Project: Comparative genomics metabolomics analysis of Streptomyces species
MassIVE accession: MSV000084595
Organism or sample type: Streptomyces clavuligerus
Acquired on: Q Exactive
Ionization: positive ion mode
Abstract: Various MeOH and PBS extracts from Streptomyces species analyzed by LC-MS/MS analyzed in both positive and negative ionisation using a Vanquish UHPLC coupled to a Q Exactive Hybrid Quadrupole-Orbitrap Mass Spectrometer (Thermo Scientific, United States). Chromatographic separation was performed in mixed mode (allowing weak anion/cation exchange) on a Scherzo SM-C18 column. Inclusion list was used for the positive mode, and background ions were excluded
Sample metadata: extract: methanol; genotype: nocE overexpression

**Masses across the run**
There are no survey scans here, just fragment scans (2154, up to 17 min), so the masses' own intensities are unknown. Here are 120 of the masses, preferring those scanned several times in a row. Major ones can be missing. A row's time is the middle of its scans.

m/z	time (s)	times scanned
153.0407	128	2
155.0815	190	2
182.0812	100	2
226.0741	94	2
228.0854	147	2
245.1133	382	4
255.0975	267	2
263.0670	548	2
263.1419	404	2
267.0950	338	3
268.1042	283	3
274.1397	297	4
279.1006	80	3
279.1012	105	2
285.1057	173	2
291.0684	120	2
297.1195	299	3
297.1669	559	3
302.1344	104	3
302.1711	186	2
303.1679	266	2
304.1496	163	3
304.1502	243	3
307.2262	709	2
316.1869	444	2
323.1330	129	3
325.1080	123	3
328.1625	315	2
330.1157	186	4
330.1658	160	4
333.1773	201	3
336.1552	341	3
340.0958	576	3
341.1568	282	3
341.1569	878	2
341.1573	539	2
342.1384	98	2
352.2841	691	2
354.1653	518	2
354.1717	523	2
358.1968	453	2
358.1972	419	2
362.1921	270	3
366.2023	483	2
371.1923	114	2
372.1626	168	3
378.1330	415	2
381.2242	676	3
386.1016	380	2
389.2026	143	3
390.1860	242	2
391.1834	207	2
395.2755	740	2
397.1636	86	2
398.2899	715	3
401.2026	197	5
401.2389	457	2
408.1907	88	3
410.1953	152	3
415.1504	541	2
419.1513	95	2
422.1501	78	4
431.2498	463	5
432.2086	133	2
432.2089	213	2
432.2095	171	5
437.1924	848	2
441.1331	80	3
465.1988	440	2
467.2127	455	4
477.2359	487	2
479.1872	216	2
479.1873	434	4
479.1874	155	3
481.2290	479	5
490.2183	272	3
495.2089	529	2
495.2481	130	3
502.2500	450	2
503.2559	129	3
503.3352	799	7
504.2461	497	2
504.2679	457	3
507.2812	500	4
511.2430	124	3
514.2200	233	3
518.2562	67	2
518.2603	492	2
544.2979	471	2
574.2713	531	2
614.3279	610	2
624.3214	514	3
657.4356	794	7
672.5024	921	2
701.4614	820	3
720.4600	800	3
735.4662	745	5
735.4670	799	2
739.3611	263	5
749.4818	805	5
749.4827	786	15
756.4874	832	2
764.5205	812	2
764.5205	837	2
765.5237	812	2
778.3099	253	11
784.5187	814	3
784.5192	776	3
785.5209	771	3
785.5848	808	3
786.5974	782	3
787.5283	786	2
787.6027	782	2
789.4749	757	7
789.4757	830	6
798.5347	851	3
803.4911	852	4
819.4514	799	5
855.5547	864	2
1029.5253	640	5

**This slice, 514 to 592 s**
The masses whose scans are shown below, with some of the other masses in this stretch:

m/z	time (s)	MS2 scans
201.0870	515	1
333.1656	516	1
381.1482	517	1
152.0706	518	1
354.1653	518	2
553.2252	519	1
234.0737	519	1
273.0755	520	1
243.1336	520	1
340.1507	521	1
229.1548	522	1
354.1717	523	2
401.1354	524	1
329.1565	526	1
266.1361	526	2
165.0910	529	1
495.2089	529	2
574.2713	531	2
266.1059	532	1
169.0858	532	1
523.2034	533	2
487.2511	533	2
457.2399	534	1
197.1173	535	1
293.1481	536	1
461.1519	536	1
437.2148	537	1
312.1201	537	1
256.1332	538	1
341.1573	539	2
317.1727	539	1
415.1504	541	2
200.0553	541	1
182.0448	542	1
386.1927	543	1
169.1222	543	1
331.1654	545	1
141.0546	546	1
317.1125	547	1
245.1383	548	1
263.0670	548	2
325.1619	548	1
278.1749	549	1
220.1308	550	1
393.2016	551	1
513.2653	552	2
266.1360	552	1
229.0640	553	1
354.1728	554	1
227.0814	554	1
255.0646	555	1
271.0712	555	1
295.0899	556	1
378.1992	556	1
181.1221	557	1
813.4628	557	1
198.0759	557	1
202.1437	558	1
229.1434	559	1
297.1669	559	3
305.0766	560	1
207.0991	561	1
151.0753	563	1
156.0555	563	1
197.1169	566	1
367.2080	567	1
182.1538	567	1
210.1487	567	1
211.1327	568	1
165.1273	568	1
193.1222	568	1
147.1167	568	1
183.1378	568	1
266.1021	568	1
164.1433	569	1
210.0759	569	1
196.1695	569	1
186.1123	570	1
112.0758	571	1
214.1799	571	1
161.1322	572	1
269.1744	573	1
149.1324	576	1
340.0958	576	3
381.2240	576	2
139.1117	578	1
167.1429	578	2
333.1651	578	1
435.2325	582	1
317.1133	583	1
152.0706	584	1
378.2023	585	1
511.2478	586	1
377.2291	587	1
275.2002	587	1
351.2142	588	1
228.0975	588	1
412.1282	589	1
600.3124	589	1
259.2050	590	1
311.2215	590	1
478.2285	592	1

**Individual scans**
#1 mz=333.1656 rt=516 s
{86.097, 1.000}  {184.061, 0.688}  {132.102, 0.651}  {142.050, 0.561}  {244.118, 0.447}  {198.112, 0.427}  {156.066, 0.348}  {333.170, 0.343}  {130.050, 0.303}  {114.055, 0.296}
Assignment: Likely formula C14H24N2O7 ([M+H]+, ion C14H25N2O7+). Confidence 0.98. Likely class: Carboxylic acids and derivatives.
Assigned peaks:
  333.170 precursor
  244.118 C11H18NO5+
  198.112 C10H16NO3+
  184.061 C8H10NO4+
  156.066 C7H10NO3+
  142.050 C6H8NO3+
  132.102 C6H14NO2+
  130.050 C5H8NO3+
  114.055 C5H8NO2+
  86.097 C5H12N+

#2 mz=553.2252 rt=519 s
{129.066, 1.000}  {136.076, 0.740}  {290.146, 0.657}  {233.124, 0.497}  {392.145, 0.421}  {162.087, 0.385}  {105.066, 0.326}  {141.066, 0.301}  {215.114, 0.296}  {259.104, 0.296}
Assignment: Likely formula C23H32N6O10 ([M+H]+, ion C23H33N6O10+). Confidence 0.97. Likely class: Peptidomimetics.
Assigned peaks:
  392.145 C18H22N3O7+
  290.146 C10H20N5O5+
  233.124 C8H17N4O4+
  215.114 C8H15N4O3+
  162.087 C5H12N3O3+
  141.066 C6H9N2O2+
  136.076 C8H10NO+
  129.066 C5H9N2O2+
  105.066 C3H9N2O2+

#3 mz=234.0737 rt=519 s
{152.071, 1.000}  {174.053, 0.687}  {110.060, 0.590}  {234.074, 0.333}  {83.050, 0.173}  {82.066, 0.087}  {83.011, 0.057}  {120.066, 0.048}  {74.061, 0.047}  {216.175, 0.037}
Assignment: Likely formula C10H13NO4 ([M+Na]+, ion C10H13NNaO4+). Confidence 0.98.
Assigned peaks:
  234.074 precursor
  174.053 C8H9NNaO2+
  152.071 C8H10NO2+
  120.066 C4H10NO3+
  110.060 C6H8NO+
  83.050 C5H7O+
  83.011 C2H4NaO2+
  82.066 C5H8N+
  74.061 C3H8NO+

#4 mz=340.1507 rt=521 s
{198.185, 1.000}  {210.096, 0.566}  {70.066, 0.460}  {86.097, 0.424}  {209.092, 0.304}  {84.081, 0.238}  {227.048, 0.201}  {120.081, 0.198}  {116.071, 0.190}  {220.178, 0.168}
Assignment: Fragments with one fitting formula: 120.081 C8H10N+, 116.071 C5H10NO2+, 86.097 C5H12N+, 84.081 C5H10N+. Often a marker: 120.081 (phenylalanine immonium), 86.097 (leucine or isoleucine immonium), 84.081 (lysine or pipecolate immonium); isomers are possible. No formula scored well. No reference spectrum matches.

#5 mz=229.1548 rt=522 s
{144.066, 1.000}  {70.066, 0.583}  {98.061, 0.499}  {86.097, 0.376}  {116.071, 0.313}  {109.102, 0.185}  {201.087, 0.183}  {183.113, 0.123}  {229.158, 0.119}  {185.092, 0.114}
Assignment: Best ion formula, uncertain: C11H21N2O3+. Confidence 0.69. Likely class: Carboxylic acids and derivatives.
Assigned peaks:
  185.092 C8H13N2O3+
  183.113 C9H15N2O2+
  144.066 C6H10NO3+
  116.071 C5H10NO2+
  109.102 C8H13+
  98.061 C5H8NO+
  86.097 C5H12N+
  70.066 C4H8N+

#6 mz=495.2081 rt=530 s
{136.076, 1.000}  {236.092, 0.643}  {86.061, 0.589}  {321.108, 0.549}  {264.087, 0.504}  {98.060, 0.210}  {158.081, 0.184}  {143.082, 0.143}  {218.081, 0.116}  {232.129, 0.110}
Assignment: Likely formula C22H30N4O9 ([M+H]+, ion C22H31N4O9+). Confidence 0.93.
Assigned peaks:
  321.108 C15H17N2O6+
  264.087 C13H14NO5+
  236.092 C12H14NO4+
  232.129 C9H18N3O4+
  218.081 C12H12NO3+
  158.081 C7H12NO3+
  143.082 C6H11N2O2+
  136.076 C8H10NO+
  98.060 C5H8NO+
  86.061 C4H8NO+

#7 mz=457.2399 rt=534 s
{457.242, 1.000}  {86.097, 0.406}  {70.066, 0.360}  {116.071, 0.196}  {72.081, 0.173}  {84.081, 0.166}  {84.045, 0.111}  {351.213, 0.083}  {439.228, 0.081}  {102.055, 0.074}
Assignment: Best ion formula, uncertain: C19H33N6O7+. This spectrum alone may not be enough to confirm it. Confidence 0.66.
Assigned peaks:
  457.242 precursor
  351.213 C15H31N2O7+
  116.071 C5H10NO2+
  102.055 C4H8NO2+
  86.097 C5H12N+
  84.081 C5H10N+
  84.045 C4H6NO+
  72.081 C4H10N+
  70.066 C4H8N+

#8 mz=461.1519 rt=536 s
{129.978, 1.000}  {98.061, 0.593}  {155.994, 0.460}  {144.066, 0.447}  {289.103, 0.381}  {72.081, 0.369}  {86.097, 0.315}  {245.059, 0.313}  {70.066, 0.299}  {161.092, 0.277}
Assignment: Fragments with one fitting formula: 161.092 C6H13N2O3+, 144.066 C6H10NO3+, 98.061 C5H8NO+, 86.097 C5H12N+, 72.081 C4H10N+, 70.066 C4H8N+. Often a marker: 86.097 (leucine or isoleucine immonium), 70.066 (proline immonium); isomers are possible. No formula scored well. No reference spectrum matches.

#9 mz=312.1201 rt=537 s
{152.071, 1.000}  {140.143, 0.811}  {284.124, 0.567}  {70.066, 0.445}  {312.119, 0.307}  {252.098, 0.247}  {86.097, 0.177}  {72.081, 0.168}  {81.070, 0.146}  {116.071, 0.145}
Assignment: Fragments with one fitting formula: 152.071 C8H10NO2+, 140.143 C9H18N+, 116.071 C5H10NO2+, 86.097 C5H12N+, 81.070 C6H9+, 72.081 C4H10N+, 70.066 C4H8N+. Often a marker: 86.097 (leucine or isoleucine immonium), 70.066 (proline immonium); isomers are possible. No formula scored well. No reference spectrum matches.

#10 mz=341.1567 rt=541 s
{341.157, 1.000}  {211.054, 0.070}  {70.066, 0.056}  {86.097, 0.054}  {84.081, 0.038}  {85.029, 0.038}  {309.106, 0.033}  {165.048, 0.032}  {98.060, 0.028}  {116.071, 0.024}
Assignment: Fragments with one fitting formula: 116.071 C5H10NO2+, 98.060 C5H8NO+, 86.097 C5H12N+, 85.029 C4H5O2+, 84.081 C5H10N+. Often a marker: 86.097 (leucine or isoleucine immonium), 84.081 (lysine or pipecolate immonium); isomers are possible. No formula scored well. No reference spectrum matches.

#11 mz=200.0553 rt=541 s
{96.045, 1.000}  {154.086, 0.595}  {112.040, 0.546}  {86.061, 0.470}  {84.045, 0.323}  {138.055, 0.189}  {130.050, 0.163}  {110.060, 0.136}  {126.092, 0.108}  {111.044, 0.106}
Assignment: Tentatively Clavulanic acid, O=C(O)C1C(=CCO)OC2CC(=O)N21 or a related isomer (C8H9NO5, [M+H]+). Confidence 0.66.
Assigned peaks:
  138.055 C7H8NO2+
  130.050 C5H8NO3+
  112.040 C5H6NO2+
  111.044 C6H7O2+
  110.060 C6H8NO+
  96.045 C5H6NO+
  86.061 C4H8NO+
  84.045 C4H6NO+
Structure candidates for C8H9NO5 [M+H]+, most likely first:
  Clavulanic acid, O=C(O)C1C(=CCO)OC2CC(=O)N21 0.45
  2-(prop-2-ynoylamino)pentanedioic acid, C#CC(=O)NC(CCC(=O)O)C(=O)O 0.25
  not listed 0.30

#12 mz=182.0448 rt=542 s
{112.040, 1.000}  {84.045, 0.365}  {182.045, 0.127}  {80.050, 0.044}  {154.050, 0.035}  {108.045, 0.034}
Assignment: Comes out with scan 11, and the two masses fit one molecule, C8H9NO5, as [M+H]+ there and [M+H-H2O]+ here. That would make the ion C8H8NO4+.
Assigned peaks:
  182.045 precursor
  112.040 C5H6NO2+
  84.045 C4H6NO+
  80.050 C5H6N+

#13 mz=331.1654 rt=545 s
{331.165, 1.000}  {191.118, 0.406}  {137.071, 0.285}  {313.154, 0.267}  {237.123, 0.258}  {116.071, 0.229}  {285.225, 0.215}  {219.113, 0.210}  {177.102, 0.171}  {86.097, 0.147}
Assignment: Likely formula C18H22N2O4 ([M+H]+, ion C18H23N2O4+). Confidence 0.73.
Assigned peaks:
  331.165 precursor
  313.154 C18H21N2O3+
  237.123 C12H17N2O3+
  219.113 C12H15N2O2+
  191.118 C11H15N2O+
  177.102 C10H13N2O+
  137.071 C7H9N2O+
  116.071 C5H10NO2+
  86.097 C5H12N+

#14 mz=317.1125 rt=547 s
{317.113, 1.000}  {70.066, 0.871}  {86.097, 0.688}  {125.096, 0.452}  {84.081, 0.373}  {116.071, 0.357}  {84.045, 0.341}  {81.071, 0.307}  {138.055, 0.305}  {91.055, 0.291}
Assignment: Best ion formula, uncertain: C16H17N2O5+. This ion alone may not settle the call. Confidence 0.82.
Assigned peaks:
  317.113 precursor
  138.055 C7H8NO2+
  125.096 C8H13O+
  116.071 C5H10NO2+
  91.055 C7H7+
  84.081 C5H10N+
  84.045 C4H6NO+
  81.071 C6H9+
  70.066 C4H8N+

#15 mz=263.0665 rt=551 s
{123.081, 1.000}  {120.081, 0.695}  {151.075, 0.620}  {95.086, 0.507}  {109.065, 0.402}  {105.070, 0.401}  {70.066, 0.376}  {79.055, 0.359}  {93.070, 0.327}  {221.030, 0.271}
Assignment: Fragments with one fitting formula: 123.081 C8H11O+, 120.081 C8H10N+, 109.065 C7H9O+, 105.070 C8H9+, 95.086 C7H11+, 93.070 C7H9+, 79.055 C6H7+, 70.066 C4H8N+. Often a marker: 120.081 (phenylalanine immonium), 70.066 (proline immonium); isomers are possible. Tentative formulas, best first: C12H11N2O5+, score 0.44. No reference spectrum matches.

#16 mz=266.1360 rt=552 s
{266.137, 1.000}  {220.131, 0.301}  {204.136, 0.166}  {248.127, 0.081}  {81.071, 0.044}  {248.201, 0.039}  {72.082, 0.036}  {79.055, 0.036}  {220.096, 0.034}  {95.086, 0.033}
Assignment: Likely formula C12H21NO4 ([M+Na]+, ion C12H21NNaO4+). Confidence 0.90.
Assigned peaks:
  266.137 precursor
  248.127 C12H19NNaO3+
  220.131 C11H19NNaO2+
  204.136 C11H19NNaO+
  95.086 C7H11+
  81.071 C6H9+
  79.055 C6H7+
  72.082 C4H10N+

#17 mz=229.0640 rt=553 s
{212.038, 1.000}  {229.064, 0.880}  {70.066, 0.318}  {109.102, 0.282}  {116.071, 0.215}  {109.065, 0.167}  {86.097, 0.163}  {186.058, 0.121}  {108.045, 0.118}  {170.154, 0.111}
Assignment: Composition C9H13N2O3S+; not identified further. Confidence 0.99.
Assigned peaks:
  229.064 precursor
  212.038 C9H10NO3S+
  186.058 C8H12NO2S+
  116.071 C5H10NO2+
  109.102 C8H13+
  109.065 C7H9O+
  108.045 C6H6NO+
  70.066 C4H8N+

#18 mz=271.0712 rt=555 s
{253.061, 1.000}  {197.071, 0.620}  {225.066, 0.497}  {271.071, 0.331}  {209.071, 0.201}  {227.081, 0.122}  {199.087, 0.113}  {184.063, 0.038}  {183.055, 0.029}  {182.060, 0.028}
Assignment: Likely formula C14H10N2O4 ([M+H]+, ion C14H11N2O4+). Confidence 0.86.
Assigned peaks:
  271.071 precursor
  253.061 C14H9N2O3+
  227.081 C13H11N2O2+
  225.066 C13H9N2O2+
  209.071 C13H9N2O+
  199.087 C12H11N2O+
  197.071 C12H9N2O+

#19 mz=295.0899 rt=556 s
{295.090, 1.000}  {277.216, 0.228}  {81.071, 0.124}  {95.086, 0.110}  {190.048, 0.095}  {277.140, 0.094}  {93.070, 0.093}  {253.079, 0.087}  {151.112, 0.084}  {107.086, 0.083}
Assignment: Losses from the precursor: C2H2O to 253.079. Fragments with one fitting formula: 95.086 C7H11+, 93.070 C7H9+, 81.071 C6H9+. No formula scored well. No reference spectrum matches.

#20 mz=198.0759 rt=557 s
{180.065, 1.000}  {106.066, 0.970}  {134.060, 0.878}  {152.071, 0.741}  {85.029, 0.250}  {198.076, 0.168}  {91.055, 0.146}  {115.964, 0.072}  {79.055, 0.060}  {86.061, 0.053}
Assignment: Likely formula C9H11NO4 ([M+H]+, ion C9H12NO4+). Confidence 0.88.
Assigned peaks:
  198.076 precursor
  180.065 C9H10NO3+
  152.071 C8H10NO2+
  134.060 C8H8NO+
  106.066 C7H8N+
  91.055 C7H7+
  86.061 C4H8NO+
  85.029 C4H5O2+
  79.055 C6H7+
Structure candidates for C9H11NO4 [M+H]+, most likely first:
  2-pyrrol-1-ylpentanedioic acid, O=C(O)CCC(C(=O)O)n1cccc1 0.26
  not listed 0.74

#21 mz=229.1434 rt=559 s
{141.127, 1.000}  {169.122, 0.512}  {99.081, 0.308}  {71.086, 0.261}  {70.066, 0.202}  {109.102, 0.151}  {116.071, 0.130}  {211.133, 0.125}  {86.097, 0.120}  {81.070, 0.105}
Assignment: Best formula C12H20O4 as [M+H]+; not identified further.
Assigned peaks:
  211.133 C12H19O3+
  169.122 C10H17O2+
  141.127 C9H17O+
  109.102 C8H13+
  99.081 C6H11O+
  81.070 C6H9+
  71.086 C5H11+

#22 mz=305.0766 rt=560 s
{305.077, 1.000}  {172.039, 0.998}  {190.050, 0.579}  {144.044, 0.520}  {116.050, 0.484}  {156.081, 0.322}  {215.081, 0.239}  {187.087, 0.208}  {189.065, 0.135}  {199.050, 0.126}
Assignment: Likely formula C14H12N2O6 ([M+H]+, ion C14H13N2O6+). Confidence 0.97. Likely class: Carboxylic acids and derivatives.
Assigned peaks:
  305.077 precursor
  215.081 C12H11N2O2+
  199.050 C11H7N2O2+
  190.050 C10H8NO3+
  189.065 C10H9N2O2+
  187.087 C11H11N2O+
  172.039 C10H6NO2+
  156.081 C11H10N+
  144.044 C9H6NO+
  116.050 C8H6N+
Structure candidates for C14H12N2O6 [M+H]+, most likely first:
  2-(2-oxo-1,2-dihydroquinoline-4-carboxamido)succinic acid, O=C(O)CC(NC(=O)c1cc(O)nc2ccccc12)C(=O)O 0.30
  not listed 0.70

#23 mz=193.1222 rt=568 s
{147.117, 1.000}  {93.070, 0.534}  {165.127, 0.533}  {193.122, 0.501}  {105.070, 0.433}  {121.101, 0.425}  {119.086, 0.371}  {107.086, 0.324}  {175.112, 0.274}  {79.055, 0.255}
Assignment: Composition C12H17O2+; not identified further. Confidence 1.00.
Assigned peaks:
  193.122 precursor
  175.112 C12H15O+
  165.127 C11H17O+
  147.117 C11H15+
  121.101 C9H13+
  119.086 C9H11+
  107.086 C8H11+
  105.070 C8H9+
  93.070 C7H9+
  79.055 C6H7+

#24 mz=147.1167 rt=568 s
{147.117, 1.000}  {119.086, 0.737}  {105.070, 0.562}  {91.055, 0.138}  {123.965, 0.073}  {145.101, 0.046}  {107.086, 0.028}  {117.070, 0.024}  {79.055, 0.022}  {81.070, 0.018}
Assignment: Composition C11H15+; not identified further. Confidence 1.00.
Assigned peaks:
  147.117 precursor
  119.086 C9H11+
  105.070 C8H9+
  91.055 C7H7+

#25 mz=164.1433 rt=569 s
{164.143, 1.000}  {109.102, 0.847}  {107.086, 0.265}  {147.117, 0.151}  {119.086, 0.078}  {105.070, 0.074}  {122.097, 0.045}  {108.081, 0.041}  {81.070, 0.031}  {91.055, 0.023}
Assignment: Composition C11H18N+; not identified further. Confidence 0.99.
Assigned peaks:
  164.143 precursor
  147.117 C11H15+
  122.097 C8H12N+
  119.086 C9H11+
  109.102 C8H13+
  108.081 C7H10N+
  107.086 C8H11+
  105.070 C8H9+

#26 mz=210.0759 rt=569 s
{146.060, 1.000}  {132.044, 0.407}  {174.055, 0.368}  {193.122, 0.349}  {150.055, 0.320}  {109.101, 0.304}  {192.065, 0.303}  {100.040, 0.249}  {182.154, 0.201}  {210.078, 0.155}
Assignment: Composition C10H12NO4+; not identified further. Confidence 0.94.
Assigned peaks:
  210.078 precursor
  192.065 C10H10NO3+
  174.055 C10H8NO2+
  150.055 C8H8NO2+
  146.060 C9H8NO+
  132.044 C8H6NO+
  100.040 C4H6NO2+

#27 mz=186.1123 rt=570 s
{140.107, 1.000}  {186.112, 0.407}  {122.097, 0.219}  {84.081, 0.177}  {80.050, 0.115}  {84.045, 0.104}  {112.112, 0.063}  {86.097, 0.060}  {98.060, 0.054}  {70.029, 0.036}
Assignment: Composition C9H16NO3+; not identified further. Confidence 1.00. Likely class: Carboxylic acids and derivatives.
Assigned peaks:
  186.112 precursor
  140.107 C8H14NO+
  122.097 C8H12N+
  112.112 C7H14N+
  98.060 C5H8NO+
  86.097 C5H12N+
  84.081 C5H10N+
  84.045 C4H6NO+
  80.050 C5H6N+

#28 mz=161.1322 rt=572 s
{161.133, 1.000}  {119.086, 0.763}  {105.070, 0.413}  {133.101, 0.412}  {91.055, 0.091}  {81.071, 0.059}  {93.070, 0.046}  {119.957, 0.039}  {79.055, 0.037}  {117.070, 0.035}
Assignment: Composition C12H17+; not identified further. Confidence 0.99.
Assigned peaks:
  161.133 precursor
  133.101 C10H13+
  119.086 C9H11+
  117.070 C9H9+
  105.070 C8H9+
  93.070 C7H9+
  91.055 C7H7+
  81.071 C6H9+
  79.055 C6H7+

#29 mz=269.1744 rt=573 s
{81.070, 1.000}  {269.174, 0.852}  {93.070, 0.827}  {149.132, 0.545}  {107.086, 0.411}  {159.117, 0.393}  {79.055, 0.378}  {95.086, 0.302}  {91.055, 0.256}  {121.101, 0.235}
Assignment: Composition C15H25O4+; not identified further. Confidence 1.00.
Assigned peaks:
  269.174 precursor
  159.117 C12H15+
  149.132 C11H17+
  121.101 C9H13+
  107.086 C8H11+
  95.086 C7H11+
  93.070 C7H9+
  91.055 C7H7+
  81.070 C6H9+
  79.055 C6H7+

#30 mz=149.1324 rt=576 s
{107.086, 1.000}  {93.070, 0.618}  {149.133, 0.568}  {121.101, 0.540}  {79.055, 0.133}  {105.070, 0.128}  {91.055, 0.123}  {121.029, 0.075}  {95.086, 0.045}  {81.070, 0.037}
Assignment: Composition C11H17+; not identified further. Confidence 1.00.
Assigned peaks:
  149.133 precursor
  121.101 C9H13+
  107.086 C8H11+
  105.070 C8H9+
  95.086 C7H11+
  93.070 C7H9+
  91.055 C7H7+
  79.055 C6H7+

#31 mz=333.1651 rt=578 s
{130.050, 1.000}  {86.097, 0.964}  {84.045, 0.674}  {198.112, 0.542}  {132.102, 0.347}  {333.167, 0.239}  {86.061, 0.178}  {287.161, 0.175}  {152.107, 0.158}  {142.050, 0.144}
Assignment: Likely formula C14H24N2O7 ([M+H]+, ion C14H25N2O7+). Confidence 1.00. Likely class: Carboxylic acids and derivatives.
Assigned peaks:
  333.167 precursor
  287.161 C13H23N2O5+
  198.112 C10H16NO3+
  152.107 C9H14NO+
  142.050 C6H8NO3+
  132.102 C6H14NO2+
  130.050 C5H8NO3+
  86.097 C5H12N+
  86.061 C4H8NO+
  84.045 C4H6NO+

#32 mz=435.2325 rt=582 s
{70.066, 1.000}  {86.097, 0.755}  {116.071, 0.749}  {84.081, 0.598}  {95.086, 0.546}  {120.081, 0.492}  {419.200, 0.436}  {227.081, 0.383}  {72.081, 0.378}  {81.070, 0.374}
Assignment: Fragments with one fitting formula: 120.081 C8H10N+, 116.071 C5H10NO2+, 95.086 C7H11+, 86.097 C5H12N+, 84.081 C5H10N+, 81.070 C6H9+, 72.081 C4H10N+, 70.066 C4H8N+. Often a marker: 120.081 (phenylalanine immonium), 86.097 (leucine or isoleucine immonium), 84.081 (lysine or pipecolate immonium); isomers are possible. No formula scored well. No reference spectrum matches.

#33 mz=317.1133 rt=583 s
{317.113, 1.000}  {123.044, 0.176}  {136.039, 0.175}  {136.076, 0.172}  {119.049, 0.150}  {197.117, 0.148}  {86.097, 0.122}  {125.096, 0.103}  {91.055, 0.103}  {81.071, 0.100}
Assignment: Likely formula C16H16N2O5 ([M+H]+, ion C16H17N2O5+). Confidence 0.78. Likely class: Carboxylic acids and derivatives.
Assigned peaks:
  317.113 precursor
  136.076 C8H10NO+
  136.039 C7H6NO2+
  125.096 C8H13O+
  123.044 C7H7O2+
  119.049 C8H7O+
  91.055 C7H7+
  81.071 C6H9+

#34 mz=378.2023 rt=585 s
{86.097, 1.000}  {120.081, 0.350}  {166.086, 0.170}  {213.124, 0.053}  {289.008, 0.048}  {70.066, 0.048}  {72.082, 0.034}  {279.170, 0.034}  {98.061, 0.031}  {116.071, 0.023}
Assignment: Likely formula C19H27N3O5 ([M+H]+, ion C19H28N3O5+). Confidence 0.98.
Assigned peaks:
  213.124 C10H17N2O3+
  166.086 C9H12NO2+
  120.081 C8H10N+
  86.097 C5H12N+
  70.066 C4H8N+

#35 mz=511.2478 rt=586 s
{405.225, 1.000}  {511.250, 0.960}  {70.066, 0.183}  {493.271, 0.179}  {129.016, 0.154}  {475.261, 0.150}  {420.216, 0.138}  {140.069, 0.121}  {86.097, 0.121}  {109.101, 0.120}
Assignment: Fragments with one fitting formula: 109.101 C8H13+, 86.097 C5H12N+. No formula scored well. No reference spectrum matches.

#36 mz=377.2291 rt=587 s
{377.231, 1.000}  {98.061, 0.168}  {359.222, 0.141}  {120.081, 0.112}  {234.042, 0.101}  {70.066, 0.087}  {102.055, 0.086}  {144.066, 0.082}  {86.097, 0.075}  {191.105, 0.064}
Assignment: Fragments with one fitting formula: 144.066 C6H10NO3+, 120.081 C8H10N+, 102.055 C4H8NO2+, 98.061 C5H8NO+, 86.097 C5H12N+, 70.066 C4H8N+. Often a marker: 120.081 (phenylalanine immonium), 86.097 (leucine or isoleucine immonium), 70.066 (proline immonium); isomers are possible. No formula scored well. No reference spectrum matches.

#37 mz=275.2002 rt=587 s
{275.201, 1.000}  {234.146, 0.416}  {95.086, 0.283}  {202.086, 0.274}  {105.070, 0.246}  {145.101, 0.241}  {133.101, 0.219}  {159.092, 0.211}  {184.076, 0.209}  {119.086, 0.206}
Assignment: Fragments with one fitting formula: 145.101 C11H13+, 133.101 C10H13+, 119.086 C9H11+, 105.070 C8H9+, 95.086 C7H11+. No formula scored well. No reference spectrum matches.

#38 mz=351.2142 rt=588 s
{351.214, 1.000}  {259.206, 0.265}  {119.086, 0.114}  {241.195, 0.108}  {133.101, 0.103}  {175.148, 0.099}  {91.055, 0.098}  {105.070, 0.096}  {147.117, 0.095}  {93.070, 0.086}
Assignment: Likely formula C18H32O5 ([M+Na]+, ion C18H32NaO5+). Confidence 0.85.
Assigned peaks:
  351.214 precursor
  259.206 C18H27O+
  175.148 C13H19+
  147.117 C11H15+
  133.101 C10H13+
  119.086 C9H11+
  105.070 C8H9+
  93.070 C7H9+
  91.055 C7H7+

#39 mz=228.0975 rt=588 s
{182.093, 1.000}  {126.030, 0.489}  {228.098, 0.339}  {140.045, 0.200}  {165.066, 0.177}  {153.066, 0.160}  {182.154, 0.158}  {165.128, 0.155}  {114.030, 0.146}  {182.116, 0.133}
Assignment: Likely formula C9H13N3O4 ([M+H]+, ion C9H14N3O4+). Confidence 0.73. Likely class: Carboxylic acids and derivatives.
Assigned peaks:
  228.098 precursor
  182.093 C8H12N3O2+
  165.066 C8H9N2O2+
  153.066 C7H9N2O2+
  140.045 C5H6N3O2+
  126.030 C4H4N3O2+
  114.030 C3H4N3O2+

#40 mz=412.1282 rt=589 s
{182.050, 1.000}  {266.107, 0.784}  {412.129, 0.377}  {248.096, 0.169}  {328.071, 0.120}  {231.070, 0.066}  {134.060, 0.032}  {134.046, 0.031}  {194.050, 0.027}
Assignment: No formula scored well. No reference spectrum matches.

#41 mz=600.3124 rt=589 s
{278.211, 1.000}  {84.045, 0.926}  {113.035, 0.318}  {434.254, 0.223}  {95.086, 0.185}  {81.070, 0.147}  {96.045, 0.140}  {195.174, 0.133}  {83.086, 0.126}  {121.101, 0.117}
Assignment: Tentative formulas, best first: C28H46N3O11+, score 0.70. The first would be C28H45N3O11 as [M+H]+. Assuming C28H46N3O11+: assigned product ions: 434.254 C24H36NO6+, 278.211 C17H28NO2+, 195.174 C13H23O+, 121.101 C9H13+, 113.035 C4H5N2O2+, 96.045 C5H6NO+, 95.086 C7H11+, 84.045 C4H6NO+, 83.086 C6H11+, 81.070 C6H9+. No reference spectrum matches.

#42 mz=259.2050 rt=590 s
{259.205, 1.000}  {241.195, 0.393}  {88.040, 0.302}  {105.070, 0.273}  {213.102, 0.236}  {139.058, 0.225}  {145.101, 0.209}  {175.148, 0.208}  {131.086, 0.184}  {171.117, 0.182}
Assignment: Losses from the precursor: H2O to 241.195. Fragments with one fitting formula: 171.117 C13H15+, 145.101 C11H13+, 131.086 C10H11+, 105.070 C8H9+. No formula scored well. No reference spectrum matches.

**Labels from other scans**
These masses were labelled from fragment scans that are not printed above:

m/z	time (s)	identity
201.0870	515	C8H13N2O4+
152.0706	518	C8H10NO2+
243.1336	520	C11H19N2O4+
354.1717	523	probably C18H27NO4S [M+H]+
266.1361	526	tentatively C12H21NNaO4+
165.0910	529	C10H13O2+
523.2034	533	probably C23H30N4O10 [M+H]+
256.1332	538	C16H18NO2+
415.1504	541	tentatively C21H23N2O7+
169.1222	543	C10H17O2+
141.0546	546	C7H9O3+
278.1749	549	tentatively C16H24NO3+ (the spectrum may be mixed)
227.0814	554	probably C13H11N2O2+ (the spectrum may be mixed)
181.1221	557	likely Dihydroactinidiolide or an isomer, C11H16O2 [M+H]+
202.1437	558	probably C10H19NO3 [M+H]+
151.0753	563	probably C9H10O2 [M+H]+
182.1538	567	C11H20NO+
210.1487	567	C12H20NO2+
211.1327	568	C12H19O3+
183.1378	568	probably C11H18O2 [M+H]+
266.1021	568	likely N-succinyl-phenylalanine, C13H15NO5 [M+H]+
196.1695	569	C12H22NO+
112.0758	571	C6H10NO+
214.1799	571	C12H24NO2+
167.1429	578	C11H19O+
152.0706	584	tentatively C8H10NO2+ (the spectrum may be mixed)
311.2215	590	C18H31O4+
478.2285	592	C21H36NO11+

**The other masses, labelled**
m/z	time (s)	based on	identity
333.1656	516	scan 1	probably C14H24N2O7 [M+H]+
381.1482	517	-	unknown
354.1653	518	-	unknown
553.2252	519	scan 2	probably C23H32N6O10 [M+H]+
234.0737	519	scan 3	probably C10H13NO4 [M+Na]+
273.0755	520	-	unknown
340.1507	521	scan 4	unknown
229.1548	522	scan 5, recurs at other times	tentatively C11H21N2O3+ (perhaps background, or a peak's tail)
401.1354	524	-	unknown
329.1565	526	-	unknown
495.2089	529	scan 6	probably C22H30N4O9 [M+H]+
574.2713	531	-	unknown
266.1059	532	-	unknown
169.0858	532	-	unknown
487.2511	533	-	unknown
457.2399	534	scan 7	tentatively C19H33N6O7+
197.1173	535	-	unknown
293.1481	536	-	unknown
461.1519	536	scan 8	unknown
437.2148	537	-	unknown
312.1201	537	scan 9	unknown
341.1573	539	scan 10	unknown
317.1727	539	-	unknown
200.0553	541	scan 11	tentatively Clavulanic acid or an isomer, C8H9NO5 [M+H]+
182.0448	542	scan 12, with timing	probably [M+H-H2O]+ of the molecule that gives 200.0553 (tentatively Clavulanic acid or an isomer)
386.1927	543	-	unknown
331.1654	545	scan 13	probably C18H22N2O4 [M+H]+
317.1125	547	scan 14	tentatively C16H17N2O5+
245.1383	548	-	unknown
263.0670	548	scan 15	unknown
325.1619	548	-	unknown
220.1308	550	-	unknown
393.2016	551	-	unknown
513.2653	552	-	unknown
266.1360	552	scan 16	probably C12H21NO4 [M+Na]+
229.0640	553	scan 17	C9H13N2O3S+
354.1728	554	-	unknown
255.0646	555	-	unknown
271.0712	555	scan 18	probably C14H10N2O4 [M+H]+
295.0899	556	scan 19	unknown
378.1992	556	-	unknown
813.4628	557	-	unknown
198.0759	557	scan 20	probably C9H11NO4 [M+H]+
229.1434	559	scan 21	probably C12H20O4 [M+H]+
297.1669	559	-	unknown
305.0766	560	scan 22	probably C14H12N2O6 [M+H]+
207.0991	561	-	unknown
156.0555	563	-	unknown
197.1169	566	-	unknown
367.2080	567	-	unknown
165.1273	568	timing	probably [M+H-H2O]+ of the molecule that gives 183.1378 (C11H18O2)
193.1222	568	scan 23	C12H17O2+
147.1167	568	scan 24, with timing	probably [M+H-2H2O]+ of the molecule that gives 183.1378 (C11H18O2)
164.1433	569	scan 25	C11H18N+
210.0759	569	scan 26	C10H12NO4+
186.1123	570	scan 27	C9H16NO3+
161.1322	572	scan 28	C12H17+
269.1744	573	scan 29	C15H25O4+
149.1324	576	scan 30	C11H17+
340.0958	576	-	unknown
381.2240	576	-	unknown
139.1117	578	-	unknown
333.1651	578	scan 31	probably C14H24N2O7 [M+H]+
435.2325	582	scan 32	unknown
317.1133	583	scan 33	probably C16H16N2O5 [M+H]+
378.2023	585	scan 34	probably C19H27N3O5 [M+H]+
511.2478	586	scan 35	unknown
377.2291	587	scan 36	unknown
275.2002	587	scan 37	unknown
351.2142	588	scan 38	probably C18H32O5 [M+Na]+
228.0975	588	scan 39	probably C9H13N3O4 [M+H]+
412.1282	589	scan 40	unknown
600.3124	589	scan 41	unknown
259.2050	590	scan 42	unknown

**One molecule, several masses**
- At 541 s, 2 masses probably come from one molecule, tentatively Clavulanic acid or an isomer (C8H9NO5): 200.0553 [M+H]+ and 182.0448 [M+H-H2O]+.
- At 568 s, 3 masses probably come from one molecule, C11H18O2: 183.1378 [M+H]+, 165.1273 [M+H-H2O]+ and 147.1167 [M+H-2H2O]+.